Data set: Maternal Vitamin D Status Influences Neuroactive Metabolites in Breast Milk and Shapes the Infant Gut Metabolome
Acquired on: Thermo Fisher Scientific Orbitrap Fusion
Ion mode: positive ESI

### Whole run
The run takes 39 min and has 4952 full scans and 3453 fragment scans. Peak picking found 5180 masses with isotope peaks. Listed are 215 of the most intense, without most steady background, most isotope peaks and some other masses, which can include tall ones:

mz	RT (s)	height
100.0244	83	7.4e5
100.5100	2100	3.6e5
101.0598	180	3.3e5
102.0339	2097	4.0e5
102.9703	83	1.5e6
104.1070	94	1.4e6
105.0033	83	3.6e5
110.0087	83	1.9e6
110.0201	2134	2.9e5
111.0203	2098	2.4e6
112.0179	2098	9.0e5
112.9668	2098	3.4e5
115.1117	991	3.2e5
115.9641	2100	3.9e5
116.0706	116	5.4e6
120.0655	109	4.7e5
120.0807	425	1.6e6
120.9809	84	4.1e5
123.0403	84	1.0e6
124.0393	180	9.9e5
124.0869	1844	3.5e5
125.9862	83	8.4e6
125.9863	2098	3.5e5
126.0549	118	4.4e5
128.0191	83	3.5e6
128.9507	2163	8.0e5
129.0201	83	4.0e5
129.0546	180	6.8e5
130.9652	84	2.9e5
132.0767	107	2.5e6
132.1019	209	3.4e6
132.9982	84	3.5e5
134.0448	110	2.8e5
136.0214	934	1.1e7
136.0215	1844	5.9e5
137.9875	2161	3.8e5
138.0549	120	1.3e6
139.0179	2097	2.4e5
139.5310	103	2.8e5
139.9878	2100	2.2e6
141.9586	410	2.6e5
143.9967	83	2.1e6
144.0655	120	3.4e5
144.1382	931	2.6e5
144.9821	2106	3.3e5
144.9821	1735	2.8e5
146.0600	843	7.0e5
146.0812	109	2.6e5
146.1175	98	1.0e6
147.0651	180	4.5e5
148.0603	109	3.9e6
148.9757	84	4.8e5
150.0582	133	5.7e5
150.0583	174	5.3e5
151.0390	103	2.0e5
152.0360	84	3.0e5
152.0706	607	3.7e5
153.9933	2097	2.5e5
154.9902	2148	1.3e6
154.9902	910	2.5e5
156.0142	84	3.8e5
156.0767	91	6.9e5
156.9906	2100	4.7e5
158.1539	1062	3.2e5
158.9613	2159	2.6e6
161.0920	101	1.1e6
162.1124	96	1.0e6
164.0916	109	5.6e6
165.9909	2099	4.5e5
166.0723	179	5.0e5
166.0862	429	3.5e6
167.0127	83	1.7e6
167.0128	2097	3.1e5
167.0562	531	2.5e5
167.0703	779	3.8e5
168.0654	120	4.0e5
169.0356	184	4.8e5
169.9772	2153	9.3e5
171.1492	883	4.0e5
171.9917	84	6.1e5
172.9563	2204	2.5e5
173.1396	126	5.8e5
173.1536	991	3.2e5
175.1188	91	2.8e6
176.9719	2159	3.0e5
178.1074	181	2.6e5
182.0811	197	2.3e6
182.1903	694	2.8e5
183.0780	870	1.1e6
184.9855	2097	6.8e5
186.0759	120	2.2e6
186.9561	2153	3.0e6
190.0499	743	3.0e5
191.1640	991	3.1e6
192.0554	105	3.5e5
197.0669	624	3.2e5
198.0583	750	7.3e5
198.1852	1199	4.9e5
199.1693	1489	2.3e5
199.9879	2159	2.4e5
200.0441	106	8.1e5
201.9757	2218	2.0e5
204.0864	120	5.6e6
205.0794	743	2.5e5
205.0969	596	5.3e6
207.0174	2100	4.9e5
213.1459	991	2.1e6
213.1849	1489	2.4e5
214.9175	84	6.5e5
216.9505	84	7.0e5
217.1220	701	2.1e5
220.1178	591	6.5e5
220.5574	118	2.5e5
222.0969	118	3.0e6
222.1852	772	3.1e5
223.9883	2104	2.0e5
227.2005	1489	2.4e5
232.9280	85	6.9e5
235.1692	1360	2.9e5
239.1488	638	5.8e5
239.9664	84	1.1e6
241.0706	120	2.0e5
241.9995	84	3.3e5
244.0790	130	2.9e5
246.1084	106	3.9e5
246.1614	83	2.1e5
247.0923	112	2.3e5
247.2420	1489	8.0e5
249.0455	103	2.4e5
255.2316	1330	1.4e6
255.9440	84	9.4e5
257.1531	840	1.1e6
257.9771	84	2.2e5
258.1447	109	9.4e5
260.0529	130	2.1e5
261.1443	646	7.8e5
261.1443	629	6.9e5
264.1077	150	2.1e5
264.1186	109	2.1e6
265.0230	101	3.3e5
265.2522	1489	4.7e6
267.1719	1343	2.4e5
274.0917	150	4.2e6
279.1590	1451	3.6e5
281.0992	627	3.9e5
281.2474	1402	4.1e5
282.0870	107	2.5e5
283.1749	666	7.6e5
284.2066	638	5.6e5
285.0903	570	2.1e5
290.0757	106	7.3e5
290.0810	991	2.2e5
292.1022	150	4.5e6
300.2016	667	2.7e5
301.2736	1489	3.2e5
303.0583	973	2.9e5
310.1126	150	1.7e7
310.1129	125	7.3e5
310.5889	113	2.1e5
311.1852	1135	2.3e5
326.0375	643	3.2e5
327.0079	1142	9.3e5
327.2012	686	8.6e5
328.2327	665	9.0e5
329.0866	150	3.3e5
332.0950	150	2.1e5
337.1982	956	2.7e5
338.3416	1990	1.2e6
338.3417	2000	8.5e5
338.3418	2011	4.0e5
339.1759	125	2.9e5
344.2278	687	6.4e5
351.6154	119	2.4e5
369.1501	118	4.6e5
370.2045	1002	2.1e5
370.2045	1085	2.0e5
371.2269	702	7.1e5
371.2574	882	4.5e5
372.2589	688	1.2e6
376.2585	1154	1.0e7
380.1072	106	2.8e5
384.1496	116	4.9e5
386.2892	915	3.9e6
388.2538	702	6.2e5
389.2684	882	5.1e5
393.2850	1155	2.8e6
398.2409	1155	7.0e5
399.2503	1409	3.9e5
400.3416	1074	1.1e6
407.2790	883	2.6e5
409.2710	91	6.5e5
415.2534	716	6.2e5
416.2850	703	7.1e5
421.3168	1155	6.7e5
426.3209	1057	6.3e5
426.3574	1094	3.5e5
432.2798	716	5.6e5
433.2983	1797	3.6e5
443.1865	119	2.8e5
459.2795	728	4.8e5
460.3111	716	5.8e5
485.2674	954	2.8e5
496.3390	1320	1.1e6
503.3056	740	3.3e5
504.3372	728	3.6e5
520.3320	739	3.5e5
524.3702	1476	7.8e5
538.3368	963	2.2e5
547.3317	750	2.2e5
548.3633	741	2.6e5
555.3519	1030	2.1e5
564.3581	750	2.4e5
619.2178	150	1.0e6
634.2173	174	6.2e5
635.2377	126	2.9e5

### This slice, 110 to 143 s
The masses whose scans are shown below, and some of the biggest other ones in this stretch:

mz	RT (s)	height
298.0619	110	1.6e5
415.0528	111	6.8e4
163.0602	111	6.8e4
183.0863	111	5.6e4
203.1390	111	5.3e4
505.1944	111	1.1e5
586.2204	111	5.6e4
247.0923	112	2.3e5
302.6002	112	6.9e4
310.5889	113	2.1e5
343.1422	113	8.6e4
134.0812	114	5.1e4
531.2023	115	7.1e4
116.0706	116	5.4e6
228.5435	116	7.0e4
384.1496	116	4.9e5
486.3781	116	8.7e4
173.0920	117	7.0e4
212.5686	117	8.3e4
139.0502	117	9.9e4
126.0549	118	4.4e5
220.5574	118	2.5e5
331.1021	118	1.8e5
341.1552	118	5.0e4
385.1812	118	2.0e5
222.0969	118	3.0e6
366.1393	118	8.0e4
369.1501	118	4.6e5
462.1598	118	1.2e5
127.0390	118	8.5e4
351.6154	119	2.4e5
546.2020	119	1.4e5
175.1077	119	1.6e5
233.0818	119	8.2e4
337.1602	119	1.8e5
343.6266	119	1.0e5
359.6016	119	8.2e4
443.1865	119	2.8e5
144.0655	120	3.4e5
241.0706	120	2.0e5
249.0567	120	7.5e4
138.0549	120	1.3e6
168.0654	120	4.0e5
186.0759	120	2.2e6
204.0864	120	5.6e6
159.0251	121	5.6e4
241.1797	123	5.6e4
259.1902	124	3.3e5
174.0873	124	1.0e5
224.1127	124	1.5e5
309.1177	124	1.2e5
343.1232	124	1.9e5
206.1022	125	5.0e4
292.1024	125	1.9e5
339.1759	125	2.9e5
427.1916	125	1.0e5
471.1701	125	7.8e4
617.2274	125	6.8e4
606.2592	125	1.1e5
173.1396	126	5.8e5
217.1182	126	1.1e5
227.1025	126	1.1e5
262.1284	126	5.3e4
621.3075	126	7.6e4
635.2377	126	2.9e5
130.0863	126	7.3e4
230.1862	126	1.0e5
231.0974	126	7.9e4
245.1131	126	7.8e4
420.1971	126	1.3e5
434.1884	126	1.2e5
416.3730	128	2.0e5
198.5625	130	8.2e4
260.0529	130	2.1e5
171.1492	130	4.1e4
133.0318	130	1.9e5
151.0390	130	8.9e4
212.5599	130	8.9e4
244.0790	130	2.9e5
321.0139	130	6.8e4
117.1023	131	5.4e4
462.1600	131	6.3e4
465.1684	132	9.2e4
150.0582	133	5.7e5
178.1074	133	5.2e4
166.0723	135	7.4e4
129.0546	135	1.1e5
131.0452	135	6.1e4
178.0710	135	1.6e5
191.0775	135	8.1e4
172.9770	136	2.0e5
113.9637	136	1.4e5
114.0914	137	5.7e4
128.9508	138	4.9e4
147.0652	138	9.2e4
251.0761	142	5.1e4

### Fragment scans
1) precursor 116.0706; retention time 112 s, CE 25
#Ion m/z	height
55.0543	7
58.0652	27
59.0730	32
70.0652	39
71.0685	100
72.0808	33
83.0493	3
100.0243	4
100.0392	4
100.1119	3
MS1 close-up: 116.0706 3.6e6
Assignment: C5H10NO2+; most likely C5H9NO2 as [M+H]+. No structure assigned.
Chance of each structure for C5H9NO2 [M+H]+: 2-(prop-1-enylamino)acetic acid, CC=CNCC(=O)O, p=0.39 | 2-(prop-1-en-2-ylamino)acetic acid, C=C(C)NCC(=O)O, p=0.13 | 2,2-dimethyl-1,3-oxazolidin-5-one, CC1(C)NCC(=O)O1, p=0.05 | prop-2-enyl 2-aminoacetate, C=CCOC(=O)CN, p=0.04 | none of these, p=0.39
Peak formulas, by exact mass: m/z 72.0808 C4H10N+ (loss of CO2) | m/z 70.0652 C4H8N+ (loss of CH2O2) | m/z 58.0652 C3H8N+ (loss of C2H2O2) | m/z 55.0543 C4H7+ (loss of CH3NO2)

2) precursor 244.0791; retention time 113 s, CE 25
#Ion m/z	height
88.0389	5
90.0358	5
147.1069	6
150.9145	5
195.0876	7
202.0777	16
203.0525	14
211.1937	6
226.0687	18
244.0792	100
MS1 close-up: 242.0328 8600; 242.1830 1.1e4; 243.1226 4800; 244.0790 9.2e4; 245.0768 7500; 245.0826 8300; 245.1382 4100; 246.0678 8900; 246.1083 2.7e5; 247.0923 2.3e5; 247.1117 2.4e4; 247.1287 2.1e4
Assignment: C8H15NNaO6+; most likely C8H15NO6 as [M+Na]+. No structure assigned.

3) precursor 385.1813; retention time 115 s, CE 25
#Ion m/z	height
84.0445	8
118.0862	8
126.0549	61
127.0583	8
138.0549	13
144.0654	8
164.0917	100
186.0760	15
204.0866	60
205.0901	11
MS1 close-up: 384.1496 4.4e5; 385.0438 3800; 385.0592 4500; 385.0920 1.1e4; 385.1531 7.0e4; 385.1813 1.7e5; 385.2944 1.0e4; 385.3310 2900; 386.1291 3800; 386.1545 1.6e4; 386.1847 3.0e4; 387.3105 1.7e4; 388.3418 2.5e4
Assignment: Tentative composition C14H29N2O10+.
Peak formulas, by exact mass: m/z 204.0866 C8H14NO5+ (loss of C6H15NO5) | m/z 186.0760 C8H12NO4+ | m/z 164.0917 C6H14NO4+ | m/z 144.0654 C6H10NO3+ | m/z 138.0549 C7H8NO2+ | m/z 126.0549 C6H8NO2+ | m/z 118.0862 C5H12NO2+ | m/z 84.0445 C4H6NO+

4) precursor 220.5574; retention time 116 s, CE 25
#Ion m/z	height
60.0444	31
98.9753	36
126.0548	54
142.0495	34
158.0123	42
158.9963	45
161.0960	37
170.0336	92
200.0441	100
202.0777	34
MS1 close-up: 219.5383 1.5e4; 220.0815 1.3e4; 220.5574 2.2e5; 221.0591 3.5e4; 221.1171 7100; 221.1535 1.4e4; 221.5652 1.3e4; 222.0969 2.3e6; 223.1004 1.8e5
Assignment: Unknown.

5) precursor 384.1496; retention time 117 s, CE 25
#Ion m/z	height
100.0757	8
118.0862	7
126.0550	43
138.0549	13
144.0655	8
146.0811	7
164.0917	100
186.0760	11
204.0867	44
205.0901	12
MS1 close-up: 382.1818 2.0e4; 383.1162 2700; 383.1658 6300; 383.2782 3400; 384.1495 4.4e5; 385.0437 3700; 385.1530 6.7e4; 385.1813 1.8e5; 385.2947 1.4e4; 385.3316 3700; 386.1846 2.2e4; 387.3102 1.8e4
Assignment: C14H26NO11+; most likely C14H25NO11 as [M+H]+. No structure assigned.
Chance of each structure for C14H25NO11 [M+H]+: GlcNAcbeta1-3Galbeta, CC(=O)NC1C(OC2C(O)C(O)OC(CO)C2O)OC(CO)C(O)C1O, p=0.06 | beta-GalNAc-(1->4)-Gal, CC(=O)NC1C(OC2C(CO)OC(O)C(O)C2O)OC(CO)C(O)C1O, p=0.05 | beta-Galf-(1->4)-GlcpNAc, CC(=O)NC1C(O)OC(CO)C(OC2OC(C(O)CO)C(O)C2O)C1O, p=0.04 | Glycan Lacto-N-biose, CC(=O)NC1C(O)OC(CO)C(O)C1OC1OC(CO)C(O)C(O)C1O, p=0.04 | beta-GalpNAc-(1->2)-Galp, CC(=O)NC1C(OC2C(O)OC(CO)C(O)C2O)OC(CO)C(O)C1O, p=0.04 | none of these, p=0.77
Peak formulas, by exact mass: m/z 204.0867 C8H14NO5+ (loss of C6H12O6) | m/z 186.0760 C8H12NO4+ (loss of C6H14O7) | m/z 164.0917 C6H14NO4+ | m/z 146.0811 C6H12NO3+ | m/z 144.0655 C6H10NO3+ | m/z 138.0549 C7H8NO2+ | m/z 126.0550 C6H8NO2+ | m/z 118.0862 C5H12NO2+ | m/z 100.0757 C5H10NO+

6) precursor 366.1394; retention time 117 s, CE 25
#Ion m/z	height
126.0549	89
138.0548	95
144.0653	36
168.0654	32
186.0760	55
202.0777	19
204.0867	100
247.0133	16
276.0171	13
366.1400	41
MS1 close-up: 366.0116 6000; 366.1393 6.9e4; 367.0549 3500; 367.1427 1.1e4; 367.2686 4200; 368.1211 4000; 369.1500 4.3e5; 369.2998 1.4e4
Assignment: Elutes with scan 5, and the two masses fit one molecule, C14H25NO11, as [M+H]+ there and [M+H-H2O]+ here. The ion is then C14H24NO10+.
Peak formulas, by exact mass: m/z 366.1400 C14H24NO10+ (precursor) | m/z 204.0867 C8H14NO5+ (loss of C6H10O5) | m/z 186.0760 C8H12NO4+ (loss of C6H12O6) | m/z 168.0654 C8H10NO3+ (loss of C6H14O7) | m/z 144.0653 C6H10NO3+ | m/z 138.0548 C7H8NO2+ | m/z 126.0549 C6H8NO2+

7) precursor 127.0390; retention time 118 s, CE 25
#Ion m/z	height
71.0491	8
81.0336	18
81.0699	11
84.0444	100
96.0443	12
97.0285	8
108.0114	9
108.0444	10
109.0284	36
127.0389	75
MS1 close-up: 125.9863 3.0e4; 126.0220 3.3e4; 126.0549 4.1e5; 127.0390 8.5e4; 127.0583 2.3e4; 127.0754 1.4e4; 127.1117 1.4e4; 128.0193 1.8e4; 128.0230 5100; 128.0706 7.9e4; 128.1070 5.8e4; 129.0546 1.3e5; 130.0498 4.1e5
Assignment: Tentative composition C6H7O3+.

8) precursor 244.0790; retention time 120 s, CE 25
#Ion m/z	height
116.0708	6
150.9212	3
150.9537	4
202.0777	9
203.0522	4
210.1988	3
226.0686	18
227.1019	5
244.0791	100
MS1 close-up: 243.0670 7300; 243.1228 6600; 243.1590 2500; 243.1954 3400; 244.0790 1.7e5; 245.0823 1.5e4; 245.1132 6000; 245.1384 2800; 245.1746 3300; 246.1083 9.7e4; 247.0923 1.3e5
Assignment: C8H15NNaO6+; most likely C8H15NO6 as [M+Na]+. No structure assigned.
Chance of each structure for C8H15NO6 [M+Na]+: N-acetylglucosamine, CC(=O)NC1C(O)OC(CO)C(O)C1O, p=0.30 | none of these, p=0.70
Peak formulas, by exact mass: m/z 244.0791 C8H15NNaO6+ (precursor) | m/z 226.0686 C8H13NNaO5+ (loss of H2O) | m/z 203.0522 C6H12NaO6+ (loss of C2H3N) | m/z 116.0708 C5H10NO2+ (loss of C3H5NaO4)

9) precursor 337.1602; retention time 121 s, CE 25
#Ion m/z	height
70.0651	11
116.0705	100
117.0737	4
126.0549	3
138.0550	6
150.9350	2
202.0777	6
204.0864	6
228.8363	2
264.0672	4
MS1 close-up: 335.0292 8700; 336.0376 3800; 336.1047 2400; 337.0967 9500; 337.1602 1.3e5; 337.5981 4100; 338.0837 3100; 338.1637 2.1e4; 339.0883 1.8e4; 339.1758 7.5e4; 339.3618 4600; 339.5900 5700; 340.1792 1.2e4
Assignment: Tentative composition C13H25N2O8+.
Chance of each structure for C13H24N2O8 [M+H]+: CC(=O)NC1C(O)OC(CO)C(O)C1OC(C)CNCC(=O)O, p=0.43 | none of these, p=0.57
Peak formulas, by exact mass: m/z 204.0864 C8H14NO5+ (loss of C5H11NO3) | m/z 138.0550 C7H8NO2+ | m/z 116.0705 C5H10NO2+ | m/z 70.0651 C4H8N+

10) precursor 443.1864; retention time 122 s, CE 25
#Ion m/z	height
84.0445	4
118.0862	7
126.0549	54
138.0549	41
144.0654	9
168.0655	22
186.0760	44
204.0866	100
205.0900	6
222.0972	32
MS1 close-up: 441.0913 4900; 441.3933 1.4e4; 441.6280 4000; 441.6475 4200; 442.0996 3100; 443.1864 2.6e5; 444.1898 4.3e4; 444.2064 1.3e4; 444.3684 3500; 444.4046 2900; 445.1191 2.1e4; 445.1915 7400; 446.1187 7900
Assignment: Tentative composition C16H31N2O12+. Likely class: Organooxygen compounds.
Peak formulas, by exact mass: m/z 222.0972 C8H16NO6+ | m/z 204.0866 C8H14NO5+ | m/z 186.0760 C8H12NO4+ | m/z 168.0655 C8H10NO3+ | m/z 144.0654 C6H10NO3+ | m/z 138.0549 C7H8NO2+ | m/z 126.0549 C6H8NO2+ | m/z 118.0862 C5H12NO2+ | m/z 84.0445 C4H6NO+

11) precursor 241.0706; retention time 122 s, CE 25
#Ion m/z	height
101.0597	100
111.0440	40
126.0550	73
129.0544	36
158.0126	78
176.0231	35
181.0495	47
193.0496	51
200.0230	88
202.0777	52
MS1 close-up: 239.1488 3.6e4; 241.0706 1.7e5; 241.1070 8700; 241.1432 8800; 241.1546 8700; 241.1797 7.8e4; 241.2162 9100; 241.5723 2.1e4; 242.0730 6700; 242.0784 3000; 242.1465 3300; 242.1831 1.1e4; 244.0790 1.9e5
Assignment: Likely multiply charged ion. Another ion of the same compound would help confirm this.

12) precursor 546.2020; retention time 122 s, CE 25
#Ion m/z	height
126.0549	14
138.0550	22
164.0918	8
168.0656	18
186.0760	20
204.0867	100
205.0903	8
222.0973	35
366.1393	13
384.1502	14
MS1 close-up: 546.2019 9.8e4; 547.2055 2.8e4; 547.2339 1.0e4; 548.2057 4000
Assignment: Ion formula C20H36NO16+; adduct and structure open. Likely class: Organooxygen compounds.
Peak formulas, by exact mass: m/z 384.1502 C14H26NO11+ (loss of C6H10O5) | m/z 366.1393 C14H24NO10+ (loss of C6H12O6) | m/z 222.0973 C8H16NO6+ | m/z 204.0867 C8H14NO5+ | m/z 186.0760 C8H12NO4+ | m/z 168.0656 C8H10NO3+ | m/z 164.0918 C6H14NO4+ | m/z 138.0550 C7H8NO2+ | m/z 126.0549 C6H8NO2+

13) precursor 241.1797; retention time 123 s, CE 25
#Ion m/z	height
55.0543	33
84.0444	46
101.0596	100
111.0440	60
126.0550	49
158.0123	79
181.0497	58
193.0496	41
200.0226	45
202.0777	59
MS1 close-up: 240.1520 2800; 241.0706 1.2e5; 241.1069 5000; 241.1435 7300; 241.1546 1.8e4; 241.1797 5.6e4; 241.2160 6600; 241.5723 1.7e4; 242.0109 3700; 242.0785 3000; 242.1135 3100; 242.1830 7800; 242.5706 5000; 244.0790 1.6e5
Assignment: Ion formula C14H25O3+; adduct and structure open. The spectrum may be mixed.

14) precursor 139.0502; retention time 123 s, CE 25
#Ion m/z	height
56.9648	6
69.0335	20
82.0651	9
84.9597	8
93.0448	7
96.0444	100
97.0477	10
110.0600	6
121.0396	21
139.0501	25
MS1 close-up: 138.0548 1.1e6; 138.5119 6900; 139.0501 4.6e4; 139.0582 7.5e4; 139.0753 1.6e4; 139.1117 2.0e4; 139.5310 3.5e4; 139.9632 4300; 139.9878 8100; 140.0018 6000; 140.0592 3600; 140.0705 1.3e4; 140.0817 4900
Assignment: C6H7N2O2+; most likely C6H6N2O2 as [M+H]+. No structure assigned. The spectrum may be mixed.
Peak formulas, by exact mass: m/z 139.0501 C6H7N2O2+ (precursor) | m/z 121.0396 C6H5N2O+ (loss of H2O) | m/z 96.0444 C5H6NO+ (loss of HNCO) | m/z 93.0448 C5H5N2+ (loss of CH2O2) | m/z 69.0335 C4H5O+ (loss of C2H2N2O)

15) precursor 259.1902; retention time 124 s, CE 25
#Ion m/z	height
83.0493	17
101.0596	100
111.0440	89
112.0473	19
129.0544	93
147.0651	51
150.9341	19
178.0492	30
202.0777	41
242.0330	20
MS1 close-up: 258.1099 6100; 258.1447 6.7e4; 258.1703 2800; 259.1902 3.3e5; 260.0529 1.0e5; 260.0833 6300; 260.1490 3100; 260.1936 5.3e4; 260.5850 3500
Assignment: [M+H]+ of C14H26O4; probably Mono(2-ethylhexyl) adipate, CCCCC(CC)COC(=O)CCCCC(=O)O or a near isomer. Likely class: Fatty Acyls.
Chance of each structure for C14H26O4 [M+H]+: Mono(2-ethylhexyl) adipate, CCCCC(CC)COC(=O)CCCCC(=O)O, p=0.19 | Diisobutyl adipate, CC(C)COC(=O)CCCCC(=O)OCC(C)C, p=0.04 | none of these, p=0.77
Peak formulas, by exact mass: m/z 147.0651 C6H11O4+ (loss of C8H16) | m/z 129.0544 C6H9O3+ (loss of C8H18O) | m/z 111.0440 C6H7O2+ | m/z 101.0596 C5H9O2+ (loss of C9H18O2) | m/z 83.0493 C5H7O+ (loss of C9H20O3)

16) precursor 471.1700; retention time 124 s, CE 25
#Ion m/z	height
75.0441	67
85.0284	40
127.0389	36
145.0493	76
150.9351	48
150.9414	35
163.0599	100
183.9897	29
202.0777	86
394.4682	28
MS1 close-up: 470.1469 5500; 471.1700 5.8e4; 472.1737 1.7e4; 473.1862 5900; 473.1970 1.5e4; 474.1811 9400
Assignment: Tentative composition C18H31O14+.
Peak formulas, by exact mass: m/z 202.0777 C16H10+• | m/z 163.0599 C6H11O5+ | m/z 145.0493 C6H9O4+ | m/z 127.0389 C6H7O3+ | m/z 85.0284 C4H5O2+ | m/z 75.0441 C3H7O2+

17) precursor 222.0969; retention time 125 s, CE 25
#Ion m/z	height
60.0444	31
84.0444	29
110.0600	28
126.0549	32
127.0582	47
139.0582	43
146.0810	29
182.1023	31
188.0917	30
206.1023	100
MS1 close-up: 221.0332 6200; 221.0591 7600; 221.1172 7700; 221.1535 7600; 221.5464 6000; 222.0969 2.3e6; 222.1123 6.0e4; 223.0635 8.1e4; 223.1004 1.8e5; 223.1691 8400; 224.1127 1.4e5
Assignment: C8H16NO6+; most likely C8H15NO6 as [M+H]+. No structure assigned.
Peak formulas, by exact mass: m/z 146.0810 C6H12NO3+ (loss of C2H4O3) | m/z 126.0549 C6H8NO2+ | m/z 110.0600 C6H8NO+ | m/z 84.0444 C4H6NO+ (loss of C4H10O5) | m/z 60.0444 C2H6NO+ (loss of C6H10O5)

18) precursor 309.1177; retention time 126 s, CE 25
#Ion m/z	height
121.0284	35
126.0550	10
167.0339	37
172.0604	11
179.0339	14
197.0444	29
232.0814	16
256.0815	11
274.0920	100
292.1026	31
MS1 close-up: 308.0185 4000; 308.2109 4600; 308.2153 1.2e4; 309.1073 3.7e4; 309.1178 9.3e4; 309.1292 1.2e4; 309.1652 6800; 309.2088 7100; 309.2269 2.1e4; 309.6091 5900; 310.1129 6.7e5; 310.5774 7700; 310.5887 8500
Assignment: Tentative composition C12H21O9+. Some main peaks are unassigned, so the spectrum may be mixed. The spectrum may be mixed.

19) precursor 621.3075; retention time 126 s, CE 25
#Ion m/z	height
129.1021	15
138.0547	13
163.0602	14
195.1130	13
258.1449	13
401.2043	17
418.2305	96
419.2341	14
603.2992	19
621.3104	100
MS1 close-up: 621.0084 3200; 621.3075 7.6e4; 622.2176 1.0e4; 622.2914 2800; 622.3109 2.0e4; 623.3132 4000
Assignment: Fragments with one fitting formula: 163.0602 C6H11O5+, 138.0547 C7H8NO2+, 129.1021 C6H13N2O+.

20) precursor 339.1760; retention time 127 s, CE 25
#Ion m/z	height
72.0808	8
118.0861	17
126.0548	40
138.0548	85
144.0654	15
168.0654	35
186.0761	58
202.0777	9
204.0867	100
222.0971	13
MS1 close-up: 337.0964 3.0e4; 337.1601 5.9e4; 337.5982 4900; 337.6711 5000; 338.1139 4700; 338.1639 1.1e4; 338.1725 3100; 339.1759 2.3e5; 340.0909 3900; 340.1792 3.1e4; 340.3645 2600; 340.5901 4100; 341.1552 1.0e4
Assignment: Fragments with one fitting formula: 144.0654 C6H10NO3+, 138.0548 C7H8NO2+, 126.0548 C6H8NO2+, 118.0861 C5H12NO2+, 72.0808 C4H10N+.

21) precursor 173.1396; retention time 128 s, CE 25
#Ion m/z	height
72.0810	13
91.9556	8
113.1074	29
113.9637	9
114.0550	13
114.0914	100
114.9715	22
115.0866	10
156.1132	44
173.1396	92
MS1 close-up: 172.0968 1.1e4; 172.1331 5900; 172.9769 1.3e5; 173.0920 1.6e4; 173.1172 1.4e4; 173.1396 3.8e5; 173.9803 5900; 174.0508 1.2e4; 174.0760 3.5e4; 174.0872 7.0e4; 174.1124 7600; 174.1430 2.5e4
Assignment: [M+H]+ of C7H16N4O, probably Acetylagmatine, CC(=O)NCCCCNC(=N)N. Likely class: Carboxylic acids and derivatives.
Chance of each structure for C7H16N4O [M+H]+: Acetylagmatine, CC(=O)NCCCCNC(=N)N, p=0.77 | none of these, p=0.23
Peak formulas, by exact mass: m/z 173.1396 C7H17N4O+ (precursor) | m/z 156.1132 C7H14N3O+ (loss of NH3) | m/z 115.0866 C5H11N2O+ (loss of C2H6N2) | m/z 114.0914 C6H12NO+ (piece *CCCCNC(C)=O) | m/z 113.1074 C6H13N2+ (loss of CH4N2O) | m/z 72.0810 C4H10N+ (loss of C3H7N3O)

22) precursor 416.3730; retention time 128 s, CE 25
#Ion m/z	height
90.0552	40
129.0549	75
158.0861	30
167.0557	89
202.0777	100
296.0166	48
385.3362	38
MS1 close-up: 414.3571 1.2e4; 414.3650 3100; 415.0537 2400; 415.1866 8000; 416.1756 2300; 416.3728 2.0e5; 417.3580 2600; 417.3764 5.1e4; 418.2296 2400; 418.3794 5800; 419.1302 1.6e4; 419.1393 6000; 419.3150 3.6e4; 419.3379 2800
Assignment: Tentative composition C24H50NO4+.

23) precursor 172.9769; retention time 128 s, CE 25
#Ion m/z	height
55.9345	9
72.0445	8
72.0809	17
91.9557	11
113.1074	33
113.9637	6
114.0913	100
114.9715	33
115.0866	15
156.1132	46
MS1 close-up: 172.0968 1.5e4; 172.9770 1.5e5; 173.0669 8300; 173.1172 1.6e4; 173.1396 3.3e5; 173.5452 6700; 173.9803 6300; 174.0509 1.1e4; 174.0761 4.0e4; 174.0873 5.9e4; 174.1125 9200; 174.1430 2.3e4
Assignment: Likely inorganic or metal-containing ion. A better scan would help confirm this. The spectrum may be mixed.

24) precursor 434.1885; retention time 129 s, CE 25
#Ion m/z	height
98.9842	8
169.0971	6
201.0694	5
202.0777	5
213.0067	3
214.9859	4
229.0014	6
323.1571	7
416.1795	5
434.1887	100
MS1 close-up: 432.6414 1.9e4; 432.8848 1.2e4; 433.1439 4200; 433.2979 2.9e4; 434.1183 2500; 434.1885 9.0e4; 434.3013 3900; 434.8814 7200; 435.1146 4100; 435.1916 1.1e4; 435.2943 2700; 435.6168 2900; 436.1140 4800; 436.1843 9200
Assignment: C17H32N5O4S2+; most likely C17H31N5O4S2 as [M+H]+. No structure assigned. A better scan would help confirm this.
Peak formulas, by exact mass: m/z 434.1887 C17H32N5O4S2+ (precursor) | m/z 416.1795 C17H30N5O3S2+ (loss of H2O) | m/z 323.1571 C12H27N4O2S2+ (loss of C5H5NO2) | m/z 229.0014 C12H7NS2+• | m/z 213.0067 C6H5N4O3S+ | m/z 169.0971 C8H13N2O2+

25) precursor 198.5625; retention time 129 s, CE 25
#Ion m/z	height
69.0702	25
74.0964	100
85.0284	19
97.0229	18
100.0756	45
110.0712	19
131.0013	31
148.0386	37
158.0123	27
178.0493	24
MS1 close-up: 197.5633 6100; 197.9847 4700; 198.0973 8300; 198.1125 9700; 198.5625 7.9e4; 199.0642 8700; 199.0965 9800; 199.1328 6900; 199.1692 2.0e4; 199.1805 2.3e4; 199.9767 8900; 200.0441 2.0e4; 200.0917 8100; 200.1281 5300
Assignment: No annotation. The spectrum may be mixed.

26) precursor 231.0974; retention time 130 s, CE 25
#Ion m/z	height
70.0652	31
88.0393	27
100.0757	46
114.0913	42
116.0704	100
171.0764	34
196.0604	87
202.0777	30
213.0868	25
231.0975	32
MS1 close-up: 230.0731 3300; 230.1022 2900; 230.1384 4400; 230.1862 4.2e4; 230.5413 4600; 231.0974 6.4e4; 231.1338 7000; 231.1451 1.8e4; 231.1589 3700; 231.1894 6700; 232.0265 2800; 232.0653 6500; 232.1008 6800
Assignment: [M+H]+ of C9H14N2O5; a weak lead is Aspartyl-proline, NC(CC(=O)O)C(=O)N1CCCC1C(=O)O or something close to it. Likely class: Carboxylic acids and derivatives.
Chance of each structure for C9H14N2O5 [M+H]+: Aspartyl-proline, NC(CC(=O)O)C(=O)N1CCCC1C(=O)O, p=0.49 | none of these, p=0.51
Peak formulas, by exact mass: m/z 231.0975 C9H15N2O5+ (precursor) | m/z 213.0868 C9H13N2O4+ (loss of H2O) | m/z 196.0604 C9H10NO4+ (loss of H2O + NH3) | m/z 171.0764 C7H11N2O3+ (loss of C2H4O2) | m/z 116.0704 C5H10NO2+ (loss of C4H5NO3) | m/z 114.0913 C6H12NO+ (loss of C3H3NO4) | m/z 100.0757 C5H10NO+ (loss of C4H5NO4) | m/z 88.0393 C3H6NO2+ (loss of C6H9NO3) | m/z 70.0652 C4H8N+ (loss of C5H7NO5)

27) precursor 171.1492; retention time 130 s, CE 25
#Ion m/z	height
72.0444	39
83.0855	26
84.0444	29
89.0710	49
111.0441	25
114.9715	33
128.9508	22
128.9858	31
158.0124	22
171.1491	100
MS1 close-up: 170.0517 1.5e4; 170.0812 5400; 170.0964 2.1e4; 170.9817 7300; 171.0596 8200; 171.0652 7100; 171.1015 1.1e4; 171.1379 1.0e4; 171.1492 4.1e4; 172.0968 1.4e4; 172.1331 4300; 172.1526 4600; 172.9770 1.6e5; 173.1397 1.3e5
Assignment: Tentative composition C9H19N2O+. The spectrum may be mixed.

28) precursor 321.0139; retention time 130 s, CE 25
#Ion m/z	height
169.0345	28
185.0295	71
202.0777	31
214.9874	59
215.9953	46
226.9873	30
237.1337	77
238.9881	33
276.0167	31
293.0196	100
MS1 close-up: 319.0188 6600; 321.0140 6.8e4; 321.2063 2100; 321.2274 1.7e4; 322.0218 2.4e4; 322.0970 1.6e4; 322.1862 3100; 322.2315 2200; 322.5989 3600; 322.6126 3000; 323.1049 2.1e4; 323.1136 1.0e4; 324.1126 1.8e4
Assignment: Neutral losses: CO to 293.0196.

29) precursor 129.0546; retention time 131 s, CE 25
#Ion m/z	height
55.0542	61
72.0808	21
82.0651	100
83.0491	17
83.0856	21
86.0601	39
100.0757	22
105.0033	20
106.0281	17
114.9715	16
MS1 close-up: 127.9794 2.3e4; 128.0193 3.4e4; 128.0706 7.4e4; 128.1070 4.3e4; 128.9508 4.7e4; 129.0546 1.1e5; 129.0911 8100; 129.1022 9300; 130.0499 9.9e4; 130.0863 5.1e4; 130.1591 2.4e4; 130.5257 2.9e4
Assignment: C6H9O3+; most likely C6H8O3 as [M+H]+. No structure assigned. Some main peaks are unassigned, so the spectrum may be mixed.

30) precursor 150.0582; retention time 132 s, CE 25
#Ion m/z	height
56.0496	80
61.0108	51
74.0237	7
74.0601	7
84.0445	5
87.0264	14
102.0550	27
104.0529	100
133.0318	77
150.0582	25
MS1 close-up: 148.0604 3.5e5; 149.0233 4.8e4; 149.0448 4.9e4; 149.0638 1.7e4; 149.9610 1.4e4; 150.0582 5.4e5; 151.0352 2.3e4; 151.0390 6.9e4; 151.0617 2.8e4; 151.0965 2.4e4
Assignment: Neutral formula C5H11NO2S ([M+H]+); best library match Methionine, SMILES CSCCC(N)C(=O)O. Compound class: Organic acids and derivatives > Carboxylic acids and derivatives.
Peak formulas, by exact mass: m/z 150.0582 C5H12NO2S+ (precursor) | m/z 133.0318 C5H9O2S+ (loss of NH3) | m/z 104.0529 C4H10NS+ (loss of CH2O2) | m/z 102.0550 C4H8NO2+ (loss of CH4S) | m/z 87.0264 C4H7S+ (loss of CH5NO2) | m/z 84.0445 C4H6NO+ | m/z 74.0601 C3H8NO+ (loss of C2H4OS) | m/z 74.0237 C2H4NO2+ (loss of C3H8S) | m/z 61.0108 C2H5S+ (loss of C3H7NO2) | m/z 56.0496 C3H6N+ (loss of C2H6O2S)

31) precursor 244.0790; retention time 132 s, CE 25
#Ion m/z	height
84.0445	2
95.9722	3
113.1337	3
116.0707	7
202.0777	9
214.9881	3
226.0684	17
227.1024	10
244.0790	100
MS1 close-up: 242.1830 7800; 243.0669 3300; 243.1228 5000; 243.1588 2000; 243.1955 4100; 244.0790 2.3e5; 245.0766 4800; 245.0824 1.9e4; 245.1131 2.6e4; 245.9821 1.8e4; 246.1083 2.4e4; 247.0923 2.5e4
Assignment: C8H15NNaO6+; most likely C8H15NO6 as [M+Na]+. No structure assigned.
Chance of each structure for C8H15NO6 [M+Na]+: N-acetylglucosamine, CC(=O)NC1C(O)OC(CO)C(O)C1O, p=0.23 | CC(=O)NC1C(O)C(O)OC(CO)C1O, p=0.04 | none of these, p=0.73
Peak formulas, by exact mass: m/z 244.0790 C8H15NNaO6+ (precursor) | m/z 226.0684 C8H13NNaO5+ (loss of H2O) | m/z 116.0707 C5H10NO2+ (loss of C3H5NaO4) | m/z 84.0445 C4H6NO+ (loss of C4H9NaO5)

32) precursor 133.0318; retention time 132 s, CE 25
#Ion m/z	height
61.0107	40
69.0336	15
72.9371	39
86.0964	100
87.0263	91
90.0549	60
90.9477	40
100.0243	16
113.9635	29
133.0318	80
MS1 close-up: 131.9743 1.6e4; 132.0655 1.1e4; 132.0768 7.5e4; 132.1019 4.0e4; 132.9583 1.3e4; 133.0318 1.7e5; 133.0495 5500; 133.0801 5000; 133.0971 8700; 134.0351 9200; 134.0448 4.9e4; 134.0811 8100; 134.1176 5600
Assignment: Comes out with scan 30, and together they fit one molecule, C5H11NO2S, as [M+H]+ there and [M+H-NH3]+ here. Going by this scan only: Neutral losses: CH2O2 to 87.0263. Fragments with one fitting formula: 69.0336 C4H5O+.

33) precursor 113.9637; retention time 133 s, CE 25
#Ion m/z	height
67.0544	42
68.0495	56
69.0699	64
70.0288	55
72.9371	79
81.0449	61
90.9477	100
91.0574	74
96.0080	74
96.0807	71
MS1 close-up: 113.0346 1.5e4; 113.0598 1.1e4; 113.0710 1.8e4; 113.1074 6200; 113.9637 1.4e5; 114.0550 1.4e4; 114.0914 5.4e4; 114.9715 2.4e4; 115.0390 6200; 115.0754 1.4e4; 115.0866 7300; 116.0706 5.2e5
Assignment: No confident match or formula.

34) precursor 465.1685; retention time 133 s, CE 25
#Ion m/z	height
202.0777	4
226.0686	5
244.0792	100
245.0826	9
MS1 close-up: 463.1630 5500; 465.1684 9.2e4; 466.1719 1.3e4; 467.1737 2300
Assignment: This mass peaks at the same time as that of scan 2, and the two masses fit one molecule, C8H15NO6, as [M+Na]+ there and [2M+Na]+ here. That would make the ion C16H30N2NaO12+.
Peak formulas, by exact mass: m/z 244.0792 C8H15NNaO6+ | m/z 226.0686 C8H13NNaO5+

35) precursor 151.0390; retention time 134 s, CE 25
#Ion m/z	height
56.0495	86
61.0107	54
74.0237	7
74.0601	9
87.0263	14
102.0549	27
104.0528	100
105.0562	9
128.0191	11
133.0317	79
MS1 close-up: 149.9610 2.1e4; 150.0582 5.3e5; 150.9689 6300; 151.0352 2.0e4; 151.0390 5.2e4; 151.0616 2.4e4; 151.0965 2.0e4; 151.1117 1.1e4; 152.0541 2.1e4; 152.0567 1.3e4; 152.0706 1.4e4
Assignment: Fragments with one fitting formula: 102.0549 C4H8NO2+, 74.0601 C3H8NO+, 74.0237 C2H4NO2+. The spectrum may be mixed.

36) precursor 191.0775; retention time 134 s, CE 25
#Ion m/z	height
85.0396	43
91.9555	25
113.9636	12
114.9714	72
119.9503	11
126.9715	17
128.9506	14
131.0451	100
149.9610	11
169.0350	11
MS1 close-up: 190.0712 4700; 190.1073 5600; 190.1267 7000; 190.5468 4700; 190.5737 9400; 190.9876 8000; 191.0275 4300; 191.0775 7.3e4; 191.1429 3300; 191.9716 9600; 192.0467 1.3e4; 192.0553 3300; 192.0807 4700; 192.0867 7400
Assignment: Tentative composition C5H11N4O4+. The call may need more than this one scan. Some main peaks are unassigned, so the spectrum may be mixed.

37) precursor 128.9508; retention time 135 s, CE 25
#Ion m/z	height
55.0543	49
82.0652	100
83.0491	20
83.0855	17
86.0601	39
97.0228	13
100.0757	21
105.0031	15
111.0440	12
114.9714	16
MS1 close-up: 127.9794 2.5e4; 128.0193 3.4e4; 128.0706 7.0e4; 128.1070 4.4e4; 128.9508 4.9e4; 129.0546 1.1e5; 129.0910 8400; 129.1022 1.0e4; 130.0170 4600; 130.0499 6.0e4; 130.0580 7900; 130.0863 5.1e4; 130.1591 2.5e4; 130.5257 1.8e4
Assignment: Tentative composition C2H3Cl2O2+. The call may need more than this one scan. Some main peaks are unassigned, so the spectrum may be mixed. The spectrum may be mixed.

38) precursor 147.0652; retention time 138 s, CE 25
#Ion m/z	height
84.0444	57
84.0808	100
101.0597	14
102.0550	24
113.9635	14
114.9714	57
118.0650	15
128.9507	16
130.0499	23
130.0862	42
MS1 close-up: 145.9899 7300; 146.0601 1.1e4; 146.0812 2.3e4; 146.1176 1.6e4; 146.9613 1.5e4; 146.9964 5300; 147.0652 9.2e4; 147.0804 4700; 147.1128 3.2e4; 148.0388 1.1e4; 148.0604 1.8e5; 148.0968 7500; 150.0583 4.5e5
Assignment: Neutral losses: CH2O2 to 101.0597. Fragments with one fitting formula: 102.0550 C4H8NO2+, 101.0597 C5H9O2+, 84.0808 C5H10N+, 84.0444 C4H6NO+.

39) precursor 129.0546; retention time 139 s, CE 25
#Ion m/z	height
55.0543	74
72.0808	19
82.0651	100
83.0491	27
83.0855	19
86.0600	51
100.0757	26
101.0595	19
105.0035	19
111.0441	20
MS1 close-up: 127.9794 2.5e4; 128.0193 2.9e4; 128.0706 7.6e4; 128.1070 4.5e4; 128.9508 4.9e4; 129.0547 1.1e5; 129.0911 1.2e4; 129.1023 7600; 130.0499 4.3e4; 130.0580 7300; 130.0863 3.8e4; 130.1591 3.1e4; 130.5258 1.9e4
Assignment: Ion formula C6H9O3+; adduct and structure open. Possibly formed in the source.

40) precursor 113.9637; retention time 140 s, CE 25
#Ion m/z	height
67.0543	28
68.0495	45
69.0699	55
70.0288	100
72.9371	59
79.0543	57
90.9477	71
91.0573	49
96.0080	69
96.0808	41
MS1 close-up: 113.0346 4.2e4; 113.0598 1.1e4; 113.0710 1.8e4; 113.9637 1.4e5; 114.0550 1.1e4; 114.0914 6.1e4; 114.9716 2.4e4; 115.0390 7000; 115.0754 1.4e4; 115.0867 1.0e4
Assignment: Unknown.

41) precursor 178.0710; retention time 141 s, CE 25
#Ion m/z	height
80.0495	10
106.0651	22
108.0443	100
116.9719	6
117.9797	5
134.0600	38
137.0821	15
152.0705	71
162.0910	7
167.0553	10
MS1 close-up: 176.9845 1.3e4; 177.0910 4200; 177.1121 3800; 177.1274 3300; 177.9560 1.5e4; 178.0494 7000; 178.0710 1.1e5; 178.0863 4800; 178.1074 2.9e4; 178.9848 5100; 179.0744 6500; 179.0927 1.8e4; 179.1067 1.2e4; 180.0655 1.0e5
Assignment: Ion formula C6H12NO5+; adduct and structure open. A better scan would help confirm this. Some main peaks are unassigned, so the spectrum may be mixed.

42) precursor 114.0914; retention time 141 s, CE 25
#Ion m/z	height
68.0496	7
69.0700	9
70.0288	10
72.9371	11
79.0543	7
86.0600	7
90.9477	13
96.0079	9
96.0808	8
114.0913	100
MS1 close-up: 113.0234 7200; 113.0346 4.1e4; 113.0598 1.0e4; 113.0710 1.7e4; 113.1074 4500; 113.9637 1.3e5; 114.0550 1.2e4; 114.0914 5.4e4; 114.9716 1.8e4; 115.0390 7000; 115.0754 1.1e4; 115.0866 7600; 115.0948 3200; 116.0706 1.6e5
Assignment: Ion formula C6H12NO+; adduct and structure open. The spectrum may be mixed.
Chance of each structure for C6H11NO [M+H]+: Caprolactam, OC1=NCCCCC1, p=0.13 | 2-methyl-6-azabicyclo[3.1.0]hexan-2-ol, CC1(O)CCC2NC21, p=0.06 | none of these, p=0.81
Peak formulas, by exact mass: m/z 114.0913 C6H12NO+ (precursor) | m/z 96.0808 C6H10N+ (loss of H2O) | m/z 86.0600 C4H8NO+ (loss of C2H4) | m/z 79.0543 C6H7+ (loss of H2O + NH3) | m/z 70.0288 C3H4NO+ (loss of C3H8) | m/z 69.0700 C5H9+ (loss of CH3NO) | m/z 68.0496 C4H6N+ (loss of C2H6O)

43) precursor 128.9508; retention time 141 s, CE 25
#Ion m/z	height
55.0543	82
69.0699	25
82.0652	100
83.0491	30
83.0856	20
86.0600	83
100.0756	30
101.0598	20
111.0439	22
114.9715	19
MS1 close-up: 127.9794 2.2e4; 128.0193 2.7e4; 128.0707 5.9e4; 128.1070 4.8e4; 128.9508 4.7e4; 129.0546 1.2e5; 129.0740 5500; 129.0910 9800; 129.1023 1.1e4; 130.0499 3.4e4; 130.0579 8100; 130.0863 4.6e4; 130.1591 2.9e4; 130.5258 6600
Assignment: Unassigned. The spectrum may be mixed.

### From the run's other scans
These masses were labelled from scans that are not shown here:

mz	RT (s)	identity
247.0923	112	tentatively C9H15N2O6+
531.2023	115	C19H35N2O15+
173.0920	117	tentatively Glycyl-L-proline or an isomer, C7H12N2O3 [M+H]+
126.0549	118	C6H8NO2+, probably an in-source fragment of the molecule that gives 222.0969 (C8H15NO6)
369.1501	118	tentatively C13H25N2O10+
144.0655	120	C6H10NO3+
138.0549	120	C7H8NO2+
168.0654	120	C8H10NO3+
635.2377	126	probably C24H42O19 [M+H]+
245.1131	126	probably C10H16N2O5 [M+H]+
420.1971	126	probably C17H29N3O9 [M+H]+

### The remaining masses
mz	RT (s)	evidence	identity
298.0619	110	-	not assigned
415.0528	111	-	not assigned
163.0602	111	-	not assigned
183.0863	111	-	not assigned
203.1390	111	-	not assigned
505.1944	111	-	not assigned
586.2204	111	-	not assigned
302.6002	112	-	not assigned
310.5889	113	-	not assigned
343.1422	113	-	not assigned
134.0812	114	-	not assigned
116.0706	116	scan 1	probably C5H9NO2 [M+H]+
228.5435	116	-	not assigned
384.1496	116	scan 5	probably C14H25NO11 [M+H]+
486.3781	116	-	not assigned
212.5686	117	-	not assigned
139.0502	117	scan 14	probably C6H6N2O2 [M+H]+ (the spectrum may be mixed)
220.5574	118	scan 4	not assigned
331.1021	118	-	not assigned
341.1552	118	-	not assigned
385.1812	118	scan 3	tentatively C14H29N2O10+
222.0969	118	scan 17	probably C8H15NO6 [M+H]+
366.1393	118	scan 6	C14H24NO10+
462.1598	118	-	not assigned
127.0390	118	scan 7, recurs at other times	tentatively C6H7O3+ (perhaps background, or a peak's tail)
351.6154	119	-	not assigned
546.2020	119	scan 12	C20H36NO16+
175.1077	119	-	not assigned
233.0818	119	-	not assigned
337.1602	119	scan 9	tentatively C13H25N2O8+
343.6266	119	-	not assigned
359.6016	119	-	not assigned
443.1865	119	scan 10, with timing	probably [2M+H]+ of the molecule that gives 222.0969 (C8H15NO6)
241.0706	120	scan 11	probably a multiply charged ion
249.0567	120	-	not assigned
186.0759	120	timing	probably [M+H-2H2O]+ of the molecule that gives 222.0969 (C8H15NO6)
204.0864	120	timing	probably [M+H-H2O]+ of the molecule that gives 222.0969 (C8H15NO6)
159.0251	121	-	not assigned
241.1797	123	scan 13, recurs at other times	probably C14H25O3+ (the spectrum may be mixed) (perhaps background, or a peak's tail)
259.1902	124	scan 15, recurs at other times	likely Mono(2-ethylhexyl) adipate or an isomer, C14H26O4 [M+H]+, usually a lab contaminant (perhaps background, or a peak's tail)
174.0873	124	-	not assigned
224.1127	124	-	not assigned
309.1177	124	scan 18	tentatively C12H21O9+ (the spectrum may be mixed)
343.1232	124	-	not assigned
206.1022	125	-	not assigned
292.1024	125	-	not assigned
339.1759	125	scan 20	not assigned
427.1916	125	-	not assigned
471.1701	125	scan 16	tentatively C18H31O14+
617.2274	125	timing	probably [M+H-H2O]+ of the molecule that gives 635.2377 (C24H42O19)
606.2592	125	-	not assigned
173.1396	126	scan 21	likely Acetylagmatine, C7H16N4O [M+H]+
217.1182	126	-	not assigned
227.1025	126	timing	probably [M+H-H2O]+ of the molecule that gives 245.1131 (C10H16N2O5)
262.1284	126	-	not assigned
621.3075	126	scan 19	not assigned
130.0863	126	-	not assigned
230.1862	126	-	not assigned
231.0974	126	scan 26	tentatively Aspartyl-proline or an isomer, C9H14N2O5 [M+H]+
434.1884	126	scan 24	probably C17H31N5O4S2 [M+H]+
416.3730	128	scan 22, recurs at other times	tentatively C24H50NO4+ (perhaps background, or a peak's tail)
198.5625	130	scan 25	not assigned
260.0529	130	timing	probably [M+K]+ of the molecule that gives 244.0790 (C8H15NO6)
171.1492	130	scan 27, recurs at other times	tentatively C9H19N2O+ (the spectrum may be mixed) (perhaps background, or a peak's tail)
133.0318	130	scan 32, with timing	probably [M+H-NH3]+ of the molecule that gives 150.0582 (putatively Methionine)
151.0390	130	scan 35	not assigned
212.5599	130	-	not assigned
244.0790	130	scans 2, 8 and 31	probably C8H15NO6 [M+Na]+
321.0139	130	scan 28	not assigned
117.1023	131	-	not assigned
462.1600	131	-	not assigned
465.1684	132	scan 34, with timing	probably [2M+Na]+ of the molecule that gives 244.0790 (C8H15NO6)
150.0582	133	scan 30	putatively Methionine, C5H11NO2S [M+H]+
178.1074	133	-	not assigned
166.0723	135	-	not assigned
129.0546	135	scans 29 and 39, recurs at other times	probably C6H8O3 [M+H]+ (the spectrum may be mixed) (perhaps background, or a peak's tail)
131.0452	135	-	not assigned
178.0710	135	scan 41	probably C6H12NO5+ (the spectrum may be mixed)
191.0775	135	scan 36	tentatively C5H11N4O4+ (the spectrum may be mixed)
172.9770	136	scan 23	probably an inorganic or metal-containing ion
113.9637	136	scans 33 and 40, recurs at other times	not assigned (perhaps background, or a peak's tail)
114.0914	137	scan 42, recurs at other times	C6H12NO+ (the spectrum may be mixed) (perhaps background, or a peak's tail)
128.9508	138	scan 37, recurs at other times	tentatively C2H3Cl2O2+ (the spectrum may be mixed) (perhaps background, or a peak's tail)
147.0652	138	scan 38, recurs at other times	not assigned (perhaps background, or a peak's tail)
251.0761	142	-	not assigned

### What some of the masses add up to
- At 118 s, 5 masses probably come from one molecule, C8H15NO6: 222.0969 [M+H]+, 204.0864 [M+H-H2O]+, 186.0759 [M+H-2H2O]+, 443.1865 [2M+H]+ and 126.0549 fragment.
- At 126 s, 2 masses probably come from one molecule, C24H42O19: 635.2377 [M+H]+ and 617.2274 [M+H-H2O]+.
- At 126 s, 2 masses probably come from one molecule, C10H16N2O5: 245.1131 [M+H]+ and 227.1025 [M+H-H2O]+.
- At 130 s, 3 masses probably come from one molecule, C8H15NO6: 244.0790 [M+Na]+, 260.0529 [M+K]+ and 465.1684 [2M+Na]+.
- At 133 s, 2 masses probably come from one molecule, putatively Methionine (C5H11NO2S): 150.0582 [M+H]+ and 133.0318 [M+H-NH3]+.